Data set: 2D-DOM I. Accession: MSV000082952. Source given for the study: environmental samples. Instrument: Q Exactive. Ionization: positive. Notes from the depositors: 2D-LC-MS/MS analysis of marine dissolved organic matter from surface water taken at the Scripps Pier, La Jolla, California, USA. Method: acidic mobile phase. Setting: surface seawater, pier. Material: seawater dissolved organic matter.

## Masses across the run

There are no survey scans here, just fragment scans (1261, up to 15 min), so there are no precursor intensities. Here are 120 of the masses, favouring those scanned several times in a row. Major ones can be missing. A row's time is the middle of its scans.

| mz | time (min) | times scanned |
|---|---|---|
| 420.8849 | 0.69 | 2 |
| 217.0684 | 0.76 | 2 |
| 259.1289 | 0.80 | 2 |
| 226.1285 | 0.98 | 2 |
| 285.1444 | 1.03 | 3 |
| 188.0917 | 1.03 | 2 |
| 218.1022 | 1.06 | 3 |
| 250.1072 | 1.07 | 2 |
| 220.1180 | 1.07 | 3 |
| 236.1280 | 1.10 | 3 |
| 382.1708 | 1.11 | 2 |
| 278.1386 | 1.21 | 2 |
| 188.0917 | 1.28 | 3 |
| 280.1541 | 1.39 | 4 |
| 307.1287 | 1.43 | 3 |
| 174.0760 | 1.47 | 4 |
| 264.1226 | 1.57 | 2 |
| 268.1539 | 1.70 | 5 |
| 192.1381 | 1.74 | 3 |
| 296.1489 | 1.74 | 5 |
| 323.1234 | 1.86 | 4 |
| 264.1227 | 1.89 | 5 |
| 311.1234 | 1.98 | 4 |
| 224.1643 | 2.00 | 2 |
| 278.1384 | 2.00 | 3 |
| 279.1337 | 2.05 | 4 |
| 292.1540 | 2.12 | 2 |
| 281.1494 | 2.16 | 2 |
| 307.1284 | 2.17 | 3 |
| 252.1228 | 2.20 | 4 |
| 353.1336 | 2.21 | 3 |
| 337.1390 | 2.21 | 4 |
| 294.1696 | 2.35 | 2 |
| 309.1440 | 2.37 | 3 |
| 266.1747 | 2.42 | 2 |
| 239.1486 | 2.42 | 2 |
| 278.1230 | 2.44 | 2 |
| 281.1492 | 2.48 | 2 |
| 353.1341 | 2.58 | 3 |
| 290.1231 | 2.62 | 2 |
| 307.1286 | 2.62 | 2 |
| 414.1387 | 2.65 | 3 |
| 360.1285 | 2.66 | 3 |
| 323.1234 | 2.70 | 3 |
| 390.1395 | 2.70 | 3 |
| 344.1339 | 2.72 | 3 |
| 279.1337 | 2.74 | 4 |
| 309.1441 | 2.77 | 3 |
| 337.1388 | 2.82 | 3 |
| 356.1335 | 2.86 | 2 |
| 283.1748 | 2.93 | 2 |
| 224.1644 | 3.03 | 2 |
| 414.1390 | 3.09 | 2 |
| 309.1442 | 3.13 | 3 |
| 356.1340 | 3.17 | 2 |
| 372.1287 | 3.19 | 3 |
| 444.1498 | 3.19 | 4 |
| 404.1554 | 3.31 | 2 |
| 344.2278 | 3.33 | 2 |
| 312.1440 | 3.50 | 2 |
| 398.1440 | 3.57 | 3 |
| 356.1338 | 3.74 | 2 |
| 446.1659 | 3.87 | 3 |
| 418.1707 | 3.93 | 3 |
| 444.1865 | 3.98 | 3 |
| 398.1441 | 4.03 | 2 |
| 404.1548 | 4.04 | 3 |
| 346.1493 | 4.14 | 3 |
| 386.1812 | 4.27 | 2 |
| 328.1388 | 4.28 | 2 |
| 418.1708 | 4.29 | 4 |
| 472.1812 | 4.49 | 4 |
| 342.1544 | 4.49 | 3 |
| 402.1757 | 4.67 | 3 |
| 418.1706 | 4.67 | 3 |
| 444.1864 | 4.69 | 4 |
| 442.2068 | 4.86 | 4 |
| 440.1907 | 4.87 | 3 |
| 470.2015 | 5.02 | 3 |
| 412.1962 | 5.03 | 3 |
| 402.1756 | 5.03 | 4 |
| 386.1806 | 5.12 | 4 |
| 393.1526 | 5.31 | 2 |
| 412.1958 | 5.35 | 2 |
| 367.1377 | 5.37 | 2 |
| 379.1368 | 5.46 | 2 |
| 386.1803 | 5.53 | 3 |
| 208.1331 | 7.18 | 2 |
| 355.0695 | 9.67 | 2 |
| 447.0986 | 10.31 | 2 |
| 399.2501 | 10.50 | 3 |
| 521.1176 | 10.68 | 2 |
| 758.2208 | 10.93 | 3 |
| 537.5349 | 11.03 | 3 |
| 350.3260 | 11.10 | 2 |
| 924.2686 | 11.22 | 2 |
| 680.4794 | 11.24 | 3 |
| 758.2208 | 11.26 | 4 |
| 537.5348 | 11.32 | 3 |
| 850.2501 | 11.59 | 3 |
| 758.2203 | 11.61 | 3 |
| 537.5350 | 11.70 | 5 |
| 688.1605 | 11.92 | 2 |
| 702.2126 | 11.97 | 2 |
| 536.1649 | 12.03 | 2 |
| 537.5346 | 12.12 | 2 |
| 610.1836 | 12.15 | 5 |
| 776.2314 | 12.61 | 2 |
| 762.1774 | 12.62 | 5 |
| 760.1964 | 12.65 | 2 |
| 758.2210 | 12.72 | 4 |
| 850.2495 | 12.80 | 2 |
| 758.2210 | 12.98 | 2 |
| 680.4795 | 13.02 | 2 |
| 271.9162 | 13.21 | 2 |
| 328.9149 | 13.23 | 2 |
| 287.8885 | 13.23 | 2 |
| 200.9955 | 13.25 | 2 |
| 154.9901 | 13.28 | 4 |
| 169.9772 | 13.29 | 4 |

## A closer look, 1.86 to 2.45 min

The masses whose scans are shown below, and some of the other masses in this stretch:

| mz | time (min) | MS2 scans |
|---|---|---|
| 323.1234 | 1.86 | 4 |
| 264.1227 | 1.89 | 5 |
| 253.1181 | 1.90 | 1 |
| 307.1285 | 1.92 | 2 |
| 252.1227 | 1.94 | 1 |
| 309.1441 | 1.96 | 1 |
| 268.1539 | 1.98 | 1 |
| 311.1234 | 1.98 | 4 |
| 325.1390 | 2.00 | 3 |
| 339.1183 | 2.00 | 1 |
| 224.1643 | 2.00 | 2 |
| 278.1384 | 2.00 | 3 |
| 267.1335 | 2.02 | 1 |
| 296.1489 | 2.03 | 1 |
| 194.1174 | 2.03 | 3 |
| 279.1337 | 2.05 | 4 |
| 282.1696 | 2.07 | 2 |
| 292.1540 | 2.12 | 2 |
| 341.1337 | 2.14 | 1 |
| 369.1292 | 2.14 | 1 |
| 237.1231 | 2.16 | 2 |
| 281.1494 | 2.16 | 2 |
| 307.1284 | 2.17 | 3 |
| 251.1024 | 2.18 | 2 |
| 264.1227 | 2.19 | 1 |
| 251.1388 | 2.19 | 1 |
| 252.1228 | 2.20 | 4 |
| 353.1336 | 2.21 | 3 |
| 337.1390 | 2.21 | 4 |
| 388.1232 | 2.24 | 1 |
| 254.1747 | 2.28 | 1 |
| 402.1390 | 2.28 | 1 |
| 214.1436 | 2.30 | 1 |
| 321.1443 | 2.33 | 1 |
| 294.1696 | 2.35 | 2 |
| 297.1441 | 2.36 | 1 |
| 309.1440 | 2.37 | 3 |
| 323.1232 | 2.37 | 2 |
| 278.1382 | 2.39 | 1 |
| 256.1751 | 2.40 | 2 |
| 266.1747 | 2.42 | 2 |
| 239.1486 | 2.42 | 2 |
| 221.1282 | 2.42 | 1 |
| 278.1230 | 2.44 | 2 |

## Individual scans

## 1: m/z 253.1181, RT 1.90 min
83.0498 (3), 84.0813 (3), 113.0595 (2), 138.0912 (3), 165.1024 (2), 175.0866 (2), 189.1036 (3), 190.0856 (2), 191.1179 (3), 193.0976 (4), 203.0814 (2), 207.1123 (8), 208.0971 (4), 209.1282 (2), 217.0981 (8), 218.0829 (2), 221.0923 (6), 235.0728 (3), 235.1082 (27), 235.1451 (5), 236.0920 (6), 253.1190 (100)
Ion C12H17N2O4+, likely [M+H]+ of C12H16N2O4; structure open. Confidence 0.81.
Peak formulas, by exact mass:
- 83.0498 = C5H7O+
- 84.0813 = C5H10N+
- 113.0595 = C6H9O2+
- 138.0912 = C8H12NO+
- 165.1024 = C9H13N2O+ (C3H4O3 lost)
- 175.0866 = C10H11N2O+ (C2H6O3 lost)
- 190.0856 = C11H12NO2+ (CH5NO2 lost)
- 191.1179 = C11H15N2O+ (CH2O3 lost)
- 193.0976 = C10H13N2O2+ (C2H4O2 lost)
- 203.0814 = C11H11N2O2+
- 207.1123 = C11H15N2O2+ (CH2O2 lost)
- 208.0971 = C11H14NO3+ (CH3NO lost)
- 209.1282 = C11H17N2O2+ (CO2 lost)
- 217.0981 = C12H13N2O2+ (2 H2O lost)
- 221.0923 = C11H13N2O3+ (CH4O lost)
- 235.1082 = C12H15N2O3+ (H2O lost)
- 236.0920 = C12H14NO4+ (NH3 lost)
- 253.1190 = precursor

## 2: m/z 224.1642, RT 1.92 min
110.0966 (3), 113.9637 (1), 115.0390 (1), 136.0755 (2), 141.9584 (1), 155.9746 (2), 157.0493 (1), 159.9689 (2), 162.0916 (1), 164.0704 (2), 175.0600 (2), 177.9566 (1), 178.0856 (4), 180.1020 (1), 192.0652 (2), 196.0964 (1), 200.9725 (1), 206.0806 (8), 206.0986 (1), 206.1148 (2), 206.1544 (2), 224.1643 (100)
The ion is C13H22NO2+. This scan alone may not settle the call.

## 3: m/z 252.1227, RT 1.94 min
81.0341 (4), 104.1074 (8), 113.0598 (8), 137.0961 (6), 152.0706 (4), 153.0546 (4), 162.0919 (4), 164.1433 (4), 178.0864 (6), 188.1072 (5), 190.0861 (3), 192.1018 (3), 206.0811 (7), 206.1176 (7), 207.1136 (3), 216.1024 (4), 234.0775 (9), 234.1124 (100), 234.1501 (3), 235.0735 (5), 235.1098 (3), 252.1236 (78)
Ion C13H18NO4+, likely [M+H]+ of C13H17NO4; structure open. Confidence 0.89.
Peak formulas, by exact mass:
- 104.1074 = C5H14NO+
- 113.0598 = C6H9O2+
- 137.0961 = C9H13O+
- 152.0706 = C8H10NO2+
- 178.0864 = C10H12NO2+ (C3H6O2 lost)
- 188.1072 = C12H14NO+ (CH2O2 + H2O lost)
- 206.0811 = C11H12NO3+ (C2H6O lost)
- 206.1176 = C12H16NO2+ (CH2O2 lost)
- 234.1124 = C13H16NO3+ (H2O lost)
- 252.1236 = precursor

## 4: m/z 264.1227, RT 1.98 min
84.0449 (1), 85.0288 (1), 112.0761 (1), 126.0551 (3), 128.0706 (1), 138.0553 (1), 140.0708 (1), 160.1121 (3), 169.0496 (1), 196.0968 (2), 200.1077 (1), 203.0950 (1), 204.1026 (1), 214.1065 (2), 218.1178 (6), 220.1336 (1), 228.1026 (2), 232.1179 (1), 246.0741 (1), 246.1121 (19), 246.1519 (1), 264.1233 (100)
The ion is C14H18NO4+. Confidence 1.00.
Peak formulas, by exact mass:
- 84.0449 = C4H6NO+
- 85.0288 = C4H5O2+
- 112.0761 = C6H10NO+
- 126.0551 = C6H8NO2+
- 128.0706 = C6H10NO2+
- 138.0553 = C7H8NO2+
- 140.0708 = C7H10NO2+
- 160.1121 = C11H14N+
- 169.0496 = C8H9O4+ (C6H9N lost)
- 196.0968 = C10H14NO3+ (C4H4O lost)
- 200.1077 = C13H14NO+ (CH2O2 + H2O lost)
- 204.1026 = C12H14NO2+ (C2H4O2 lost)
- 218.1178 = C13H16NO2+ (CH2O2 lost)
- 220.1336 = C13H18NO2+ (CO2 lost)
- 228.1026 = C14H14NO2+ (2 H2O lost)
- 246.1121 = C14H16NO3+ (H2O lost)
- 264.1233 = precursor

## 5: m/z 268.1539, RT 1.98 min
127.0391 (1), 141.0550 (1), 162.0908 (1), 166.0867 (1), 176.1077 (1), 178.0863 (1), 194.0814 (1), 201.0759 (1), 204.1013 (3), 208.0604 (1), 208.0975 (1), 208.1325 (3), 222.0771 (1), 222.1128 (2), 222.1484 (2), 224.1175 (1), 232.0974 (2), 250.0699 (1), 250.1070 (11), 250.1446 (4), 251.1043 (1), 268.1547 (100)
The ion is C14H22NO4+. Confidence 0.94.
Peak formulas, by exact mass:
- 127.0391 = C6H7O3+
- 141.0550 = C7H9O3+
- 162.0908 = C10H12NO+
- 166.0867 = C9H12NO2+
- 176.1077 = C11H14NO+ (C3H8O3 lost)
- 178.0863 = C10H12NO2+ (C4H10O2 lost)
- 194.0814 = C10H12NO3+ (C4H10O lost)
- 204.1013 = C12H14NO2+
- 208.0975 = C11H14NO3+ (C3H8O lost)
- 208.1325 = C12H18NO2+ (C2H4O2 lost)
- 222.1128 = C12H16NO3+ (C2H6O lost)
- 222.1484 = C13H20NO2+ (CH2O2 lost)
- 250.1446 = C14H20NO3+ (H2O lost)
- 268.1547 = precursor

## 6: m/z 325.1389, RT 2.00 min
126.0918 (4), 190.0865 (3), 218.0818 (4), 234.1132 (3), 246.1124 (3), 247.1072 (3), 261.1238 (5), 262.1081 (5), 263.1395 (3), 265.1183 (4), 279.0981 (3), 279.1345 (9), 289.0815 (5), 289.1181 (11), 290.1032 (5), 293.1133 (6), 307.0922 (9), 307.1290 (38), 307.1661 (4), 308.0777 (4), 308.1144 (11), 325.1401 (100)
The ion is C15H21N2O6+. Confidence 0.99.
Peak formulas, by exact mass:
- 126.0918 = C7H12NO+
- 190.0865 = C11H12NO2+
- 218.0818 = C12H12NO3+
- 234.1132 = C13H16NO3+ (C2H5NO3 lost)
- 246.1124 = C14H16NO3+ (CH5NO3 lost)
- 247.1072 = C13H15N2O3+ (C2H6O3 lost)
- 261.1238 = C14H17N2O3+ (CH2O2 + H2O lost)
- 262.1081 = C14H16NO4+ (CH5NO2 lost)
- 263.1395 = C14H19N2O3+ (CH2O3 lost)
- 265.1183 = C13H17N2O4+ (C2H4O2 lost)
- 279.0981 = C13H15N2O5+ (C2H6O lost)
- 279.1345 = C14H19N2O4+ (CH2O2 lost)
- 289.1181 = C15H17N2O4+ (2 H2O lost)
- 290.1032 = C15H16NO5+ (H2O + NH3 lost)
- 293.1133 = C14H17N2O5+ (CH4O lost)
- 307.1290 = C15H19N2O5+ (H2O lost)
- 308.1144 = C15H18NO6+ (NH3 lost)
- 325.1401 = precursor

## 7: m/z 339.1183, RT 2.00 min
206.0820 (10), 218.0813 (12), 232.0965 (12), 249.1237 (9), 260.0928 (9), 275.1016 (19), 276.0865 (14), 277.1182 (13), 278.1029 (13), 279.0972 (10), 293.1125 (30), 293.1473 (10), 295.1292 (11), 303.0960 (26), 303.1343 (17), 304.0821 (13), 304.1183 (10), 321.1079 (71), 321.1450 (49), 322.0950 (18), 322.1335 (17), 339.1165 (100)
Ion C15H19N2O7+, likely [M+H]+ of C15H18N2O7; structure open. Confidence 0.85.
Peak formulas, by exact mass:
- 206.0820 = C11H12NO3+
- 218.0813 = C12H12NO3+
- 232.0965 = C13H14NO3+
- 249.1237 = C13H17N2O3+ (C2H2O4 lost)
- 260.0928 = C14H14NO4+ (CH5NO3 lost)
- 276.0865 = C14H14NO5+ (CH5NO2 lost)
- 277.1182 = C14H17N2O4+ (CH2O3 lost)
- 278.1029 = C14H16NO5+ (CH3NO2 lost)
- 279.0972 = C13H15N2O5+ (C2H4O2 lost)
- 293.1125 = C14H17N2O5+ (CH2O2 lost)
- 295.1292 = C14H19N2O5+ (CO2 lost)
- 304.0821 = C15H14NO6+ (H2O + NH3 lost)
- 321.1079 = C15H17N2O6+ (H2O lost)
- 339.1165 = precursor

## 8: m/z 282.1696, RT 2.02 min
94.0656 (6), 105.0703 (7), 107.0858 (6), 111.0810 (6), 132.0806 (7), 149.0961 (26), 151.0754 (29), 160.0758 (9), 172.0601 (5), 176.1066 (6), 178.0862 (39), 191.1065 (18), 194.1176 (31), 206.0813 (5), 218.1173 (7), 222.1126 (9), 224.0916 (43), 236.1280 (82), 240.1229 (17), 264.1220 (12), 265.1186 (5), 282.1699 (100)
The ion is C15H24NO4+. Confidence 1.00.
Peak formulas, by exact mass:
- 94.0656 = C6H8N+
- 105.0703 = C8H9+
- 107.0858 = C8H11+
- 111.0810 = C7H11O+
- 132.0806 = C9H10N+
- 149.0961 = C10H13O+
- 151.0754 = C9H11O2+
- 172.0601 = C7H10NO4+
- 176.1066 = C11H14NO+
- 178.0862 = C10H12NO2+
- 191.1065 = C12H15O2+ (C3H9NO2 lost)
- 194.1176 = C11H16NO2+ (C4H8O2 lost)
- 218.1173 = C13H16NO2+
- 222.1126 = C12H16NO3+ (C3H8O lost)
- 224.0916 = C11H14NO4+ (C4H10 lost)
- 236.1280 = C13H18NO3+ (C2H6O lost)
- 240.1229 = C12H18NO4+ (C3H6 lost)
- 282.1699 = precursor

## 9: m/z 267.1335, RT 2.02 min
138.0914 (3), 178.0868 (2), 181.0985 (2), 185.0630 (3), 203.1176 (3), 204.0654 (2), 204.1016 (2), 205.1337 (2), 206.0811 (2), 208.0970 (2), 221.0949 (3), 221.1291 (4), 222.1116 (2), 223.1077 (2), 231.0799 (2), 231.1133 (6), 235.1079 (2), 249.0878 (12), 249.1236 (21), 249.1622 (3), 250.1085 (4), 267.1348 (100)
The ion is C13H19N2O4+. Confidence 0.95.
Peak formulas, by exact mass:
- 138.0914 = C8H12NO+
- 178.0868 = C10H12NO2+ (C3H7NO2 lost)
- 203.1176 = C12H15N2O+ (CH2O2 + H2O lost)
- 204.0654 = C11H10NO3+
- 204.1016 = C12H14NO2+ (CH5NO2 lost)
- 205.1337 = C12H17N2O+ (CH2O3 lost)
- 206.0811 = C11H12NO3+ (C2H7NO lost)
- 208.0970 = C11H14NO3+ (C2H5NO lost)
- 221.1291 = C12H17N2O2+ (CH2O2 lost)
- 223.1077 = C11H15N2O3+ (C2H4O lost)
- 231.1133 = C13H15N2O2+ (2 H2O lost)
- 235.1079 = C12H15N2O3+ (CH4O lost)
- 249.1236 = C13H17N2O3+ (H2O lost)
- 250.1085 = C13H16NO4+ (NH3 lost)
- 267.1348 = precursor

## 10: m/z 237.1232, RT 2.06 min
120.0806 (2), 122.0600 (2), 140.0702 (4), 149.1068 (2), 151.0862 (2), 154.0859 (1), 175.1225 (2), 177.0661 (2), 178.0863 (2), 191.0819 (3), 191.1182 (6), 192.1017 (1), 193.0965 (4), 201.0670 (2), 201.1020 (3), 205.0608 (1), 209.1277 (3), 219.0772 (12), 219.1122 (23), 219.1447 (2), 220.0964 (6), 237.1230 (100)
Tentative composition C12H17N2O3+. Confidence 0.76.
Peak formulas, by exact mass:
- 120.0806 = C8H10N+
- 122.0600 = C7H8NO+
- 140.0702 = C7H10NO2+ (C5H7NO lost)
- 149.1068 = C9H13N2+ (C3H4O3 lost)
- 151.0862 = C8H11N2O+ (C4H6O2 lost)
- 154.0859 = C8H12NO2+ (C4H5NO lost)
- 175.1225 = C11H15N2+ (CH2O3 lost)
- 177.0661 = C9H9N2O2+ (C3H8O lost)
- 178.0863 = C10H12NO2+ (C2H5NO lost)
- 191.0819 = C10H11N2O2+ (C2H6O lost)
- 191.1182 = C11H15N2O+ (CH2O2 lost)
- 192.1017 = C11H14NO2+ (CH3NO lost)
- 193.0965 = C10H13N2O2+ (C2H4O lost)
- 201.1020 = C12H13N2O+ (2 H2O lost)
- 209.1277 = C11H17N2O2+ (CO lost)
- 219.1122 = C12H15N2O2+ (H2O lost)
- 220.0964 = C12H14NO3+ (NH3 lost)
- 237.1230 = precursor

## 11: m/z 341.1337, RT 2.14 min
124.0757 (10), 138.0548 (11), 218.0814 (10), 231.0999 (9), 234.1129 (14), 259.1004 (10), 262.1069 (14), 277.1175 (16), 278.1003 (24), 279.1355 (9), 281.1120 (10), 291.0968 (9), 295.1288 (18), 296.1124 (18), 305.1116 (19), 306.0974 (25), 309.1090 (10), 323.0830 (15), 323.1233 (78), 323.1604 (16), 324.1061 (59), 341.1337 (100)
The ion is C15H21N2O7+. Confidence 0.99.
Peak formulas, by exact mass:
- 124.0757 = C7H10NO+
- 138.0548 = C7H8NO2+
- 218.0814 = C12H12NO3+
- 234.1129 = C13H16NO3+
- 262.1069 = C14H16NO4+ (CH5NO3 lost)
- 277.1175 = C14H17N2O4+ (CH2O2 + H2O lost)
- 279.1355 = C14H19N2O4+ (CH2O3 lost)
- 291.0968 = C14H15N2O5+
- 295.1288 = C14H19N2O5+ (CH2O2 lost)
- 296.1124 = C14H18NO6+ (CH3NO lost)
- 306.0974 = C15H16NO6+ (H2O + NH3 lost)
- 309.1090 = C14H17N2O6+ (CH4O lost)
- 323.1233 = C15H19N2O6+ (H2O lost)
- 341.1337 = precursor

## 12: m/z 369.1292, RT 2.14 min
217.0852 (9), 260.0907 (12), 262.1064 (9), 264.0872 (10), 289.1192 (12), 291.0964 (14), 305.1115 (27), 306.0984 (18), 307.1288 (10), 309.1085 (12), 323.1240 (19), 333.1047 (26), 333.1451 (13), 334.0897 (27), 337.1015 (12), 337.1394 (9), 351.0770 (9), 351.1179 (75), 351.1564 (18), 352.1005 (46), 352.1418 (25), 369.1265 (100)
Neutral losses: CH2O2 to 323.1240, C2H4O2 to 309.1085.

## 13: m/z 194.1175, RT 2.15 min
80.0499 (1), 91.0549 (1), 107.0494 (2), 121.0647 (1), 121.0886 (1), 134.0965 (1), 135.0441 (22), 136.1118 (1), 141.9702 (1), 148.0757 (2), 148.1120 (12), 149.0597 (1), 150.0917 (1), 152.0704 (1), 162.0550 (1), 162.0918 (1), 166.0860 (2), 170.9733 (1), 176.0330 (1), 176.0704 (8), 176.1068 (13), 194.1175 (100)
The ion is C11H16NO2+. Confidence 1.00.
Peak formulas, by exact mass:
- 107.0494 = C7H7O+ (C4H9NO lost)
- 135.0441 = C8H7O2+ (C3H9N lost)
- 148.0757 = C9H10NO+ (C2H6O lost)
- 148.1120 = C10H14N+ (CH2O2 lost)
- 149.0597 = C9H9O2+ (C2H7N lost)
- 150.0917 = C9H12NO+ (C2H4O lost)
- 152.0704 = C8H10NO2+ (C3H6 lost)
- 166.0860 = C9H12NO2+ (C2H4 lost)
- 176.1068 = C11H14NO+ (H2O lost)
- 194.1175 = precursor

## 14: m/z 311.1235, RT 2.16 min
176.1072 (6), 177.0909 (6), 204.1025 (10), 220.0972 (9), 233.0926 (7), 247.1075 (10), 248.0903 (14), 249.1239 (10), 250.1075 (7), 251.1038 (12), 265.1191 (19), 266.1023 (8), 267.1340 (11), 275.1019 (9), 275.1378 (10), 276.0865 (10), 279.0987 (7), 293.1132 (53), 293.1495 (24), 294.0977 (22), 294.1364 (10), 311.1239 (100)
Ion C14H19N2O6+, likely [M+H]+ of C14H18N2O6; structure open. Confidence 0.86.
Peak formulas, by exact mass:
- 176.1072 = C11H14NO+
- 177.0909 = C11H13O2+
- 204.1025 = C12H14NO2+
- 220.0972 = C12H14NO3+ (C2H5NO3 lost)
- 233.0926 = C12H13N2O3+ (C2H6O3 lost)
- 247.1075 = C13H15N2O3+ (CH2O2 + H2O lost)
- 249.1239 = C13H17N2O3+ (CH2O3 lost)
- 250.1075 = C13H16NO4+ (CH3NO2 lost)
- 251.1038 = C12H15N2O4+ (C2H4O2 lost)
- 265.1191 = C13H17N2O4+ (CH2O2 lost)
- 266.1023 = C13H16NO5+ (CH3NO lost)
- 267.1340 = C13H19N2O4+ (CO2 lost)
- 275.1019 = C14H15N2O4+ (2 H2O lost)
- 276.0865 = C14H14NO5+ (H2O + NH3 lost)
- 279.0987 = C13H15N2O5+ (CH4O lost)
- 293.1132 = C14H17N2O5+ (H2O lost)
- 294.0977 = C14H16NO6+ (NH3 lost)
- 311.1239 = precursor

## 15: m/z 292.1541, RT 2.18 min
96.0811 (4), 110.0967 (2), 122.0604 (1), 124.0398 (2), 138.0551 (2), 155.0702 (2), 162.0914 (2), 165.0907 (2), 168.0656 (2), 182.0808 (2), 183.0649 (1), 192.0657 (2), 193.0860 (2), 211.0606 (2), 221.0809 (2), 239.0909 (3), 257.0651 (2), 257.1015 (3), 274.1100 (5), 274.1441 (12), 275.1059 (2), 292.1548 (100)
Ion C16H22NO4+, likely [M+H]+ of C16H21NO4; structure open. Confidence 0.77.
Peak formulas, by exact mass:
- 96.0811 = C6H10N+
- 110.0967 = C7H12N+
- 122.0604 = C7H8NO+
- 124.0398 = C6H6NO2+
- 138.0551 = C7H8NO2+
- 155.0702 = C8H11O3+
- 162.0914 = C10H12NO+
- 165.0907 = C10H13O2+
- 168.0656 = C8H10NO3+
- 182.0808 = C9H12NO3+
- 183.0649 = C9H11O4+
- 192.0657 = C10H10NO3+
- 193.0860 = C11H13O3+ (C5H9NO lost)
- 221.0809 = C12H13O4+ (C4H9N lost)
- 274.1441 = C16H20NO3+ (H2O lost)
- 292.1548 = precursor

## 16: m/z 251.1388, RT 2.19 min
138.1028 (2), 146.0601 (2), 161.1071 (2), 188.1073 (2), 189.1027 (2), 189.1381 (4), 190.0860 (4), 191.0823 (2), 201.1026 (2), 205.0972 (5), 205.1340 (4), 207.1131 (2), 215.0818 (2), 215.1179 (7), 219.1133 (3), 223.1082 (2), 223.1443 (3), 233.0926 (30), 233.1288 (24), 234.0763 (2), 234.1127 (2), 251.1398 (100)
Ion C13H19N2O3+, likely [M+H]+ of C13H18N2O3; structure open. Confidence 0.73.
Peak formulas, by exact mass:
- 146.0601 = C9H8NO+
- 161.1071 = C10H13N2+ (C3H6O3 lost)
- 188.1073 = C12H14NO+ (CH5NO2 lost)
- 189.1027 = C11H13N2O+ (C2H6O2 lost)
- 189.1381 = C12H17N2+ (CH2O3 lost)
- 190.0860 = C11H12NO2+ (C2H7NO lost)
- 191.0823 = C10H11N2O2+ (C3H8O lost)
- 201.1026 = C12H13N2O+
- 205.0972 = C11H13N2O2+ (C2H6O lost)
- 205.1340 = C12H17N2O+ (CH2O2 lost)
- 207.1131 = C11H15N2O2+ (C2H4O lost)
- 215.1179 = C13H15N2O+ (2 H2O lost)
- 219.1133 = C12H15N2O2+ (CH4O lost)
- 223.1082 = C11H15N2O3+ (C2H4 lost)
- 223.1443 = C12H19N2O2+ (CO lost)
- 233.1288 = C13H17N2O2+ (H2O lost)
- 234.1127 = C13H16NO3+ (NH3 lost)
- 251.1398 = precursor

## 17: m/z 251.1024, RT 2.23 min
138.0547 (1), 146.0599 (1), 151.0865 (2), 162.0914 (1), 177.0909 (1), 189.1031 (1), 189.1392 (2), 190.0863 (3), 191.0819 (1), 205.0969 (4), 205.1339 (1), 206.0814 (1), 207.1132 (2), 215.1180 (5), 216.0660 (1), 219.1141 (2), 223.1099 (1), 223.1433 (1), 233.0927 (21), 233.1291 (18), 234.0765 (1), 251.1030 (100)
The ion is C12H15N2O4+. Confidence 0.97.
Peak formulas, by exact mass:
- 138.0547 = C7H8NO2+
- 146.0599 = C9H8NO+
- 151.0865 = C8H11N2O+
- 162.0914 = C10H12NO+ (C2H3NO3 lost)
- 177.0909 = C11H13O2+ (CH2N2O2 lost)
- 189.1031 = C11H13N2O+ (CH2O3 lost)
- 190.0863 = C11H12NO2+ (CH3NO2 lost)
- 191.0819 = C10H11N2O2+ (C2H4O2 lost)
- 205.0969 = C11H13N2O2+ (CH2O2 lost)
- 206.0814 = C11H12NO3+ (CH3NO lost)
- 207.1132 = C11H15N2O2+ (CO2 lost)
- 216.0660 = C12H10NO3+ (H2O + NH3 lost)
- 233.0927 = C12H13N2O3+ (H2O lost)
- 234.0765 = C12H12NO4+ (NH3 lost)
- 251.1030 = precursor

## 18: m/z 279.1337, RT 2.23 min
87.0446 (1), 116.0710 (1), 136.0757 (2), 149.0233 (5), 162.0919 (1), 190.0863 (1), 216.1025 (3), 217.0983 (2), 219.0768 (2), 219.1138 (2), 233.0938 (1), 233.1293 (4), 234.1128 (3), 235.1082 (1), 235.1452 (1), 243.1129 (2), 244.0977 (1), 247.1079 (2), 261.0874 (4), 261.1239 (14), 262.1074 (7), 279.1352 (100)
The ion is C14H19N2O4+. Confidence 0.95.
Peak formulas, by exact mass:
- 87.0446 = C4H7O2+
- 116.0710 = C5H10NO2+
- 136.0757 = C8H10NO+
- 149.0233 = C8H5O3+
- 162.0919 = C10H12NO+
- 190.0863 = C11H12NO2+ (C3H7NO2 lost)
- 216.1025 = C13H14NO2+ (CH5NO2 lost)
- 217.0983 = C12H13N2O2+ (C2H6O2 lost)
- 219.0768 = C11H11N2O3+ (C3H8O lost)
- 219.1138 = C12H15N2O2+ (C2H4O2 lost)
- 233.1293 = C13H17N2O2+ (CH2O2 lost)
- 234.1128 = C13H16NO3+ (CH3NO lost)
- 235.1082 = C12H15N2O3+ (C2H4O lost)
- 235.1452 = C13H19N2O2+ (CO2 lost)
- 243.1129 = C14H15N2O2+ (2 H2O lost)
- 244.0977 = C14H14NO3+ (H2O + NH3 lost)
- 247.1079 = C13H15N2O3+ (CH4O lost)
- 261.1239 = C14H17N2O3+ (H2O lost)
- 262.1074 = C14H16NO4+ (NH3 lost)
- 279.1352 = precursor

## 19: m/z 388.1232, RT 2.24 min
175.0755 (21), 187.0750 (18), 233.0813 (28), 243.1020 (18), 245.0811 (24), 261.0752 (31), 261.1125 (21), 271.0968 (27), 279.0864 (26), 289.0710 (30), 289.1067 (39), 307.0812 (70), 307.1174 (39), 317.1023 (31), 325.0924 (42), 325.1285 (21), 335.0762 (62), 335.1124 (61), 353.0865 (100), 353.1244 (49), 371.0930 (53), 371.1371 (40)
Ion C16H22NO10+, likely [M+NH4]+ of C16H18O10; structure open. Confidence 0.93.
Peak formulas, by exact mass:
- 175.0755 = C11H11O2+
- 187.0750 = C12H11O2+
- 233.0813 = C13H13O4+
- 243.1020 = C15H15O3+
- 245.0811 = C14H13O4+
- 261.0752 = C14H13O5+
- 261.1125 = C15H17O4+
- 279.0864 = C14H15O6+
- 289.0710 = C15H13O6+
- 307.0812 = C15H15O7+
- 325.0924 = C15H17O8+ (CH5NO2 lost)
- 335.0762 = C16H15O8+ (2 H2O + NH3 lost)
- 353.0865 = C16H17O9+ (H2O + NH3 lost)

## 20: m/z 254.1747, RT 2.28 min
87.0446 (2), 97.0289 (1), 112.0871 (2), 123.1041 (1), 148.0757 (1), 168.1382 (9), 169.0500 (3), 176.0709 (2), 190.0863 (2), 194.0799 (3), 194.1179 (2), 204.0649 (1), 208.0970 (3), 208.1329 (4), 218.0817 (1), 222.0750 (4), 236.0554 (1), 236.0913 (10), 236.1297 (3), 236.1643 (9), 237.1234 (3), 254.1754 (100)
Tentative composition C14H24NO3+.

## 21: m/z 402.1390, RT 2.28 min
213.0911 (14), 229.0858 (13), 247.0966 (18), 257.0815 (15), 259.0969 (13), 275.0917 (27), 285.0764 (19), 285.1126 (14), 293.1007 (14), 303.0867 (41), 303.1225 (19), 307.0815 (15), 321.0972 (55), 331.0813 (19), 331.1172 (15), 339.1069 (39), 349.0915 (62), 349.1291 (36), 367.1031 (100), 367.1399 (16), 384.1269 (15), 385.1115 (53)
Ion C17H24NO10+, likely [M+NH4]+ of C17H20O10; structure open. Confidence 0.97.
Peak formulas, by exact mass:
- 213.0911 = C14H13O2+
- 229.0858 = C14H13O3+
- 247.0966 = C14H15O4+
- 257.0815 = C15H13O4+
- 259.0969 = C15H15O4+
- 275.0917 = C15H15O5+
- 285.0764 = C16H13O5+
- 303.0867 = C16H15O6+
- 307.0815 = C15H15O7+
- 321.0972 = C16H17O7+
- 331.0813 = C17H15O7+
- 339.1069 = C16H19O8+ (CH5NO2 lost)
- 349.0915 = C17H17O8+ (2 H2O + NH3 lost)
- 367.1031 = C17H19O9+ (H2O + NH3 lost)

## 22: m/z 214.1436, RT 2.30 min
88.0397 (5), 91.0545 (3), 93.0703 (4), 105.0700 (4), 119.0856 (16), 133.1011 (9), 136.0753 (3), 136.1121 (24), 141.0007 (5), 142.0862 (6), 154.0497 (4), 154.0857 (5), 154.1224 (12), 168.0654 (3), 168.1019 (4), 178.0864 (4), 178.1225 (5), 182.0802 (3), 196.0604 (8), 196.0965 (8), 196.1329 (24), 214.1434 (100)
The ion is C11H20NO3+. Confidence 1.00.
Peak formulas, by exact mass:
- 88.0397 = C3H6NO2+
- 91.0545 = C7H7+
- 93.0703 = C7H9+
- 105.0700 = C8H9+
- 119.0856 = C9H11+
- 133.1011 = C10H13+
- 136.0753 = C8H10NO+
- 136.1121 = C9H14N+ (C2H6O3 lost)
- 142.0862 = C7H12NO2+ (C4H8O lost)
- 154.0857 = C8H12NO2+ (C3H8O lost)
- 154.1224 = C9H16NO+ (C2H4O2 lost)
- 168.1019 = C9H14NO2+ (C2H6O lost)
- 178.1225 = C11H16NO+ (2 H2O lost)
- 196.1329 = C11H18NO2+ (H2O lost)
- 214.1434 = precursor

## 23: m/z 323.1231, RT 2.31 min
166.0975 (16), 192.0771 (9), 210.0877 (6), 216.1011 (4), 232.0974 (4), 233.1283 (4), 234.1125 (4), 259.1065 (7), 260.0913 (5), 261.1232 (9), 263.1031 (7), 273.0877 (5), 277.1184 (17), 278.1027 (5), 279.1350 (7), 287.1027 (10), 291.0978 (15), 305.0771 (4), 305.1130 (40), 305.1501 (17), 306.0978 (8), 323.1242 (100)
The ion is C15H19N2O6+. Confidence 0.99.
Peak formulas, by exact mass:
- 232.0974 = C13H14NO3+ (C2H5NO3 lost)
- 233.1283 = C13H17N2O2+ (C2H2O4 lost)
- 234.1125 = C13H16NO3+ (C2H3NO3 lost)
- 260.0913 = C14H14NO4+ (CH5NO2 lost)
- 261.1232 = C14H17N2O3+ (CH2O3 lost)
- 263.1031 = C13H15N2O4+ (C2H4O2 lost)
- 273.0877 = C14H13N2O4+
- 277.1184 = C14H17N2O4+ (CH2O2 lost)
- 278.1027 = C14H16NO5+ (CH3NO lost)
- 279.1350 = C14H19N2O4+ (CO2 lost)
- 287.1027 = C15H15N2O4+ (2 H2O lost)
- 291.0978 = C14H15N2O5+ (CH4O lost)
- 305.1130 = C15H17N2O5+ (H2O lost)
- 306.0978 = C15H16NO6+ (NH3 lost)
- 323.1242 = precursor

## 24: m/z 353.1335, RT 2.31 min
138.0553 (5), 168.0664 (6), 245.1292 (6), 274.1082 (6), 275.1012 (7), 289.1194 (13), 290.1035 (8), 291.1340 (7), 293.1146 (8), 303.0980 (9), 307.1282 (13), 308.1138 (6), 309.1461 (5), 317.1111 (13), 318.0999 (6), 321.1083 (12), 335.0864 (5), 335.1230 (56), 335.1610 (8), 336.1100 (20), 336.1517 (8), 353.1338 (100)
The ion is C16H21N2O7+. Confidence 0.99.
Peak formulas, by exact mass:
- 138.0553 = C7H8NO2+
- 168.0664 = C8H10NO3+
- 245.1292 = C14H17N2O2+
- 274.1082 = C15H16NO4+ (CH5NO3 lost)
- 275.1012 = C11H17NO7+•
- 289.1194 = C15H17N2O4+ (CH2O2 + H2O lost)
- 290.1035 = C15H16NO5+ (CH5NO2 lost)
- 291.1340 = C15H19N2O4+ (CH2O3 lost)
- 293.1146 = C14H17N2O5+ (C2H4O2 lost)
- 303.0980 = C15H15N2O5+
- 307.1282 = C15H19N2O5+ (CH2O2 lost)
- 308.1138 = C15H18NO6+ (CH3NO lost)
- 309.1461 = C15H21N2O5+ (CO2 lost)
- 321.1083 = C15H17N2O6+ (CH4O lost)
- 335.1230 = C16H19N2O6+ (H2O lost)
- 353.1338 = precursor

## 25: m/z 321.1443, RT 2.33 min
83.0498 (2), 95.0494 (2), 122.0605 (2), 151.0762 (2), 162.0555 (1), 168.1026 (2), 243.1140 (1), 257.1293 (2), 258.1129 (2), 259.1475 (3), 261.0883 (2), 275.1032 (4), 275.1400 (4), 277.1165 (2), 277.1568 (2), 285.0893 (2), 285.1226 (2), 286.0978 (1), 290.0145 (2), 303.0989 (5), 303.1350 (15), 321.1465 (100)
The ion is C16H21N2O5+. Confidence 0.92.
Peak formulas, by exact mass:
- 83.0498 = C5H7O+
- 95.0494 = C6H7O+
- 122.0605 = C7H8NO+
- 151.0762 = C9H11O2+
- 162.0555 = C9H8NO2+
- 168.1026 = C9H14NO2+
- 243.1140 = C14H15N2O2+ (C2H6O3 lost)
- 257.1293 = C15H17N2O2+ (CH2O2 + H2O lost)
- 258.1129 = C15H16NO3+ (CH5NO2 lost)
- 261.0883 = C13H13N2O4+ (C3H8O lost)
- 275.1032 = C14H15N2O4+ (C2H6O lost)
- 275.1400 = C15H19N2O3+ (CH2O2 lost)
- 285.1226 = C16H17N2O3+ (2 H2O lost)
- 303.1350 = C16H19N2O4+ (H2O lost)
- 321.1465 = precursor

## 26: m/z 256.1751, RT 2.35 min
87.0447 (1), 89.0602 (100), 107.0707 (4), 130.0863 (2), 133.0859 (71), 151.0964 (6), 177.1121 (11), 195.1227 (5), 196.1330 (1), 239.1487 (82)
pentaethylene glycol, OCCOCCOCCOCCOCCO; C10H22O6, [M+NH4]+. No standard was run. Confidence 0.91.
Peak formulas, by exact mass:
- 89.0602 = C4H9O2+
- 133.0859 = C6H13O3+
- 151.0964 = C6H15O4+
- 177.1121 = C8H17O4+
- 195.1227 = C8H19O5+ (C2H7NO lost)
- 239.1487 = C10H23O6+ (NH3 lost)
Chance of each structure for C10H22O6 [M+NH4]+:
- 91% pentaethylene glycol, OCCOCCOCCOCCOCCO
- 9% not listed

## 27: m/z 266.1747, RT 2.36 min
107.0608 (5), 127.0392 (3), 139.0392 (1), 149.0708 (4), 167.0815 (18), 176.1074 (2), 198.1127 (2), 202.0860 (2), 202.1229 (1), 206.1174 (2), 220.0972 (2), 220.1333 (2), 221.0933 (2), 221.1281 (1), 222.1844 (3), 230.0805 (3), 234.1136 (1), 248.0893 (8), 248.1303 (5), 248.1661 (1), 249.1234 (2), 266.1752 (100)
The ion is C15H24NO3+. This scan alone may not settle the call.

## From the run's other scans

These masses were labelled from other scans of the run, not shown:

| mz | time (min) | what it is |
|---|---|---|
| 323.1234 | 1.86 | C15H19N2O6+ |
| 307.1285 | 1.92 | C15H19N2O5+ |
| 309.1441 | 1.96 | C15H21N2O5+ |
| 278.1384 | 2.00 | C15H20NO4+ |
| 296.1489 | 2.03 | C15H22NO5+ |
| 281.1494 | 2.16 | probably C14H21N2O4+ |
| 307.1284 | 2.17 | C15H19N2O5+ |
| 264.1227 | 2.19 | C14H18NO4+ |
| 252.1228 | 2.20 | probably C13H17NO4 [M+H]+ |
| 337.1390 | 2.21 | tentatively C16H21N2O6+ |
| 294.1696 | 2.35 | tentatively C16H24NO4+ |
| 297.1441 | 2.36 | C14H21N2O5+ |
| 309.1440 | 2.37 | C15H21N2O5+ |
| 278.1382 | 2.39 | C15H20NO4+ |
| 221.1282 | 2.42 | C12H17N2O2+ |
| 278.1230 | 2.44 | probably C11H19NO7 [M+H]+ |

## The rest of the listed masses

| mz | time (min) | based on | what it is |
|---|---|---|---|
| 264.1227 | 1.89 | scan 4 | C14H18NO4+ |
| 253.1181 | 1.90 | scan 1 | probably C12H16N2O4 [M+H]+ |
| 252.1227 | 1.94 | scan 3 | probably C13H17NO4 [M+H]+ |
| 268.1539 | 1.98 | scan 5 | C14H22NO4+ |
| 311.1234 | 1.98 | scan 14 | probably C14H18N2O6 [M+H]+ |
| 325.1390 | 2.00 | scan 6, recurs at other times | C15H21N2O6+ (perhaps background, or a peak's tail) |
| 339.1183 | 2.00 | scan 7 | probably C15H18N2O7 [M+H]+ |
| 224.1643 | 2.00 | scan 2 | probably C13H22NO2+ |
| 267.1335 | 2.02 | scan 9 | C13H19N2O4+ |
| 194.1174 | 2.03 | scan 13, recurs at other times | C11H16NO2+ (perhaps background, or a peak's tail) |
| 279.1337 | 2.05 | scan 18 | C14H19N2O4+ |
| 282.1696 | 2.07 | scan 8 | C15H24NO4+ |
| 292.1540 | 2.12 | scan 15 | probably C16H21NO4 [M+H]+ |
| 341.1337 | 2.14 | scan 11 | C15H21N2O7+ |
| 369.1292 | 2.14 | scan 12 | not assigned |
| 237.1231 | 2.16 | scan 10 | tentatively C12H17N2O3+ |
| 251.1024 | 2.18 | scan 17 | C12H15N2O4+ |
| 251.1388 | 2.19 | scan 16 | probably C13H18N2O3 [M+H]+ |
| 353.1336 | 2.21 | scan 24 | C16H21N2O7+ |
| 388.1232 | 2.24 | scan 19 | probably C16H18O10 [M+NH4]+ |
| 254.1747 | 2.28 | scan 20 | tentatively C14H24NO3+ |
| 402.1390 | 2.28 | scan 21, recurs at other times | probably C17H20O10 [M+NH4]+ (perhaps background, or a peak's tail) |
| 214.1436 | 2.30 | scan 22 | C11H20NO3+ |
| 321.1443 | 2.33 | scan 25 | C16H21N2O5+ |
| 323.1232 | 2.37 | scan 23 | C15H19N2O6+ |
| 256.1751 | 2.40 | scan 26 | pentaethylene glycol, C10H22O6 [M+NH4]+, usually a lab contaminant |
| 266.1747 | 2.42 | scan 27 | probably C15H24NO3+ |
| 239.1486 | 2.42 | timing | probably [M+H]+ of the molecule that gives 256.1751 (pentaethylene glycol), usually a lab contaminant |

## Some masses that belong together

- At 2.40 min, 2 masses probably come from one molecule, pentaethylene glycol (C10H22O6), usually a lab contaminant: 256.1751 [M+NH4]+ and 239.1486 [M+H]+.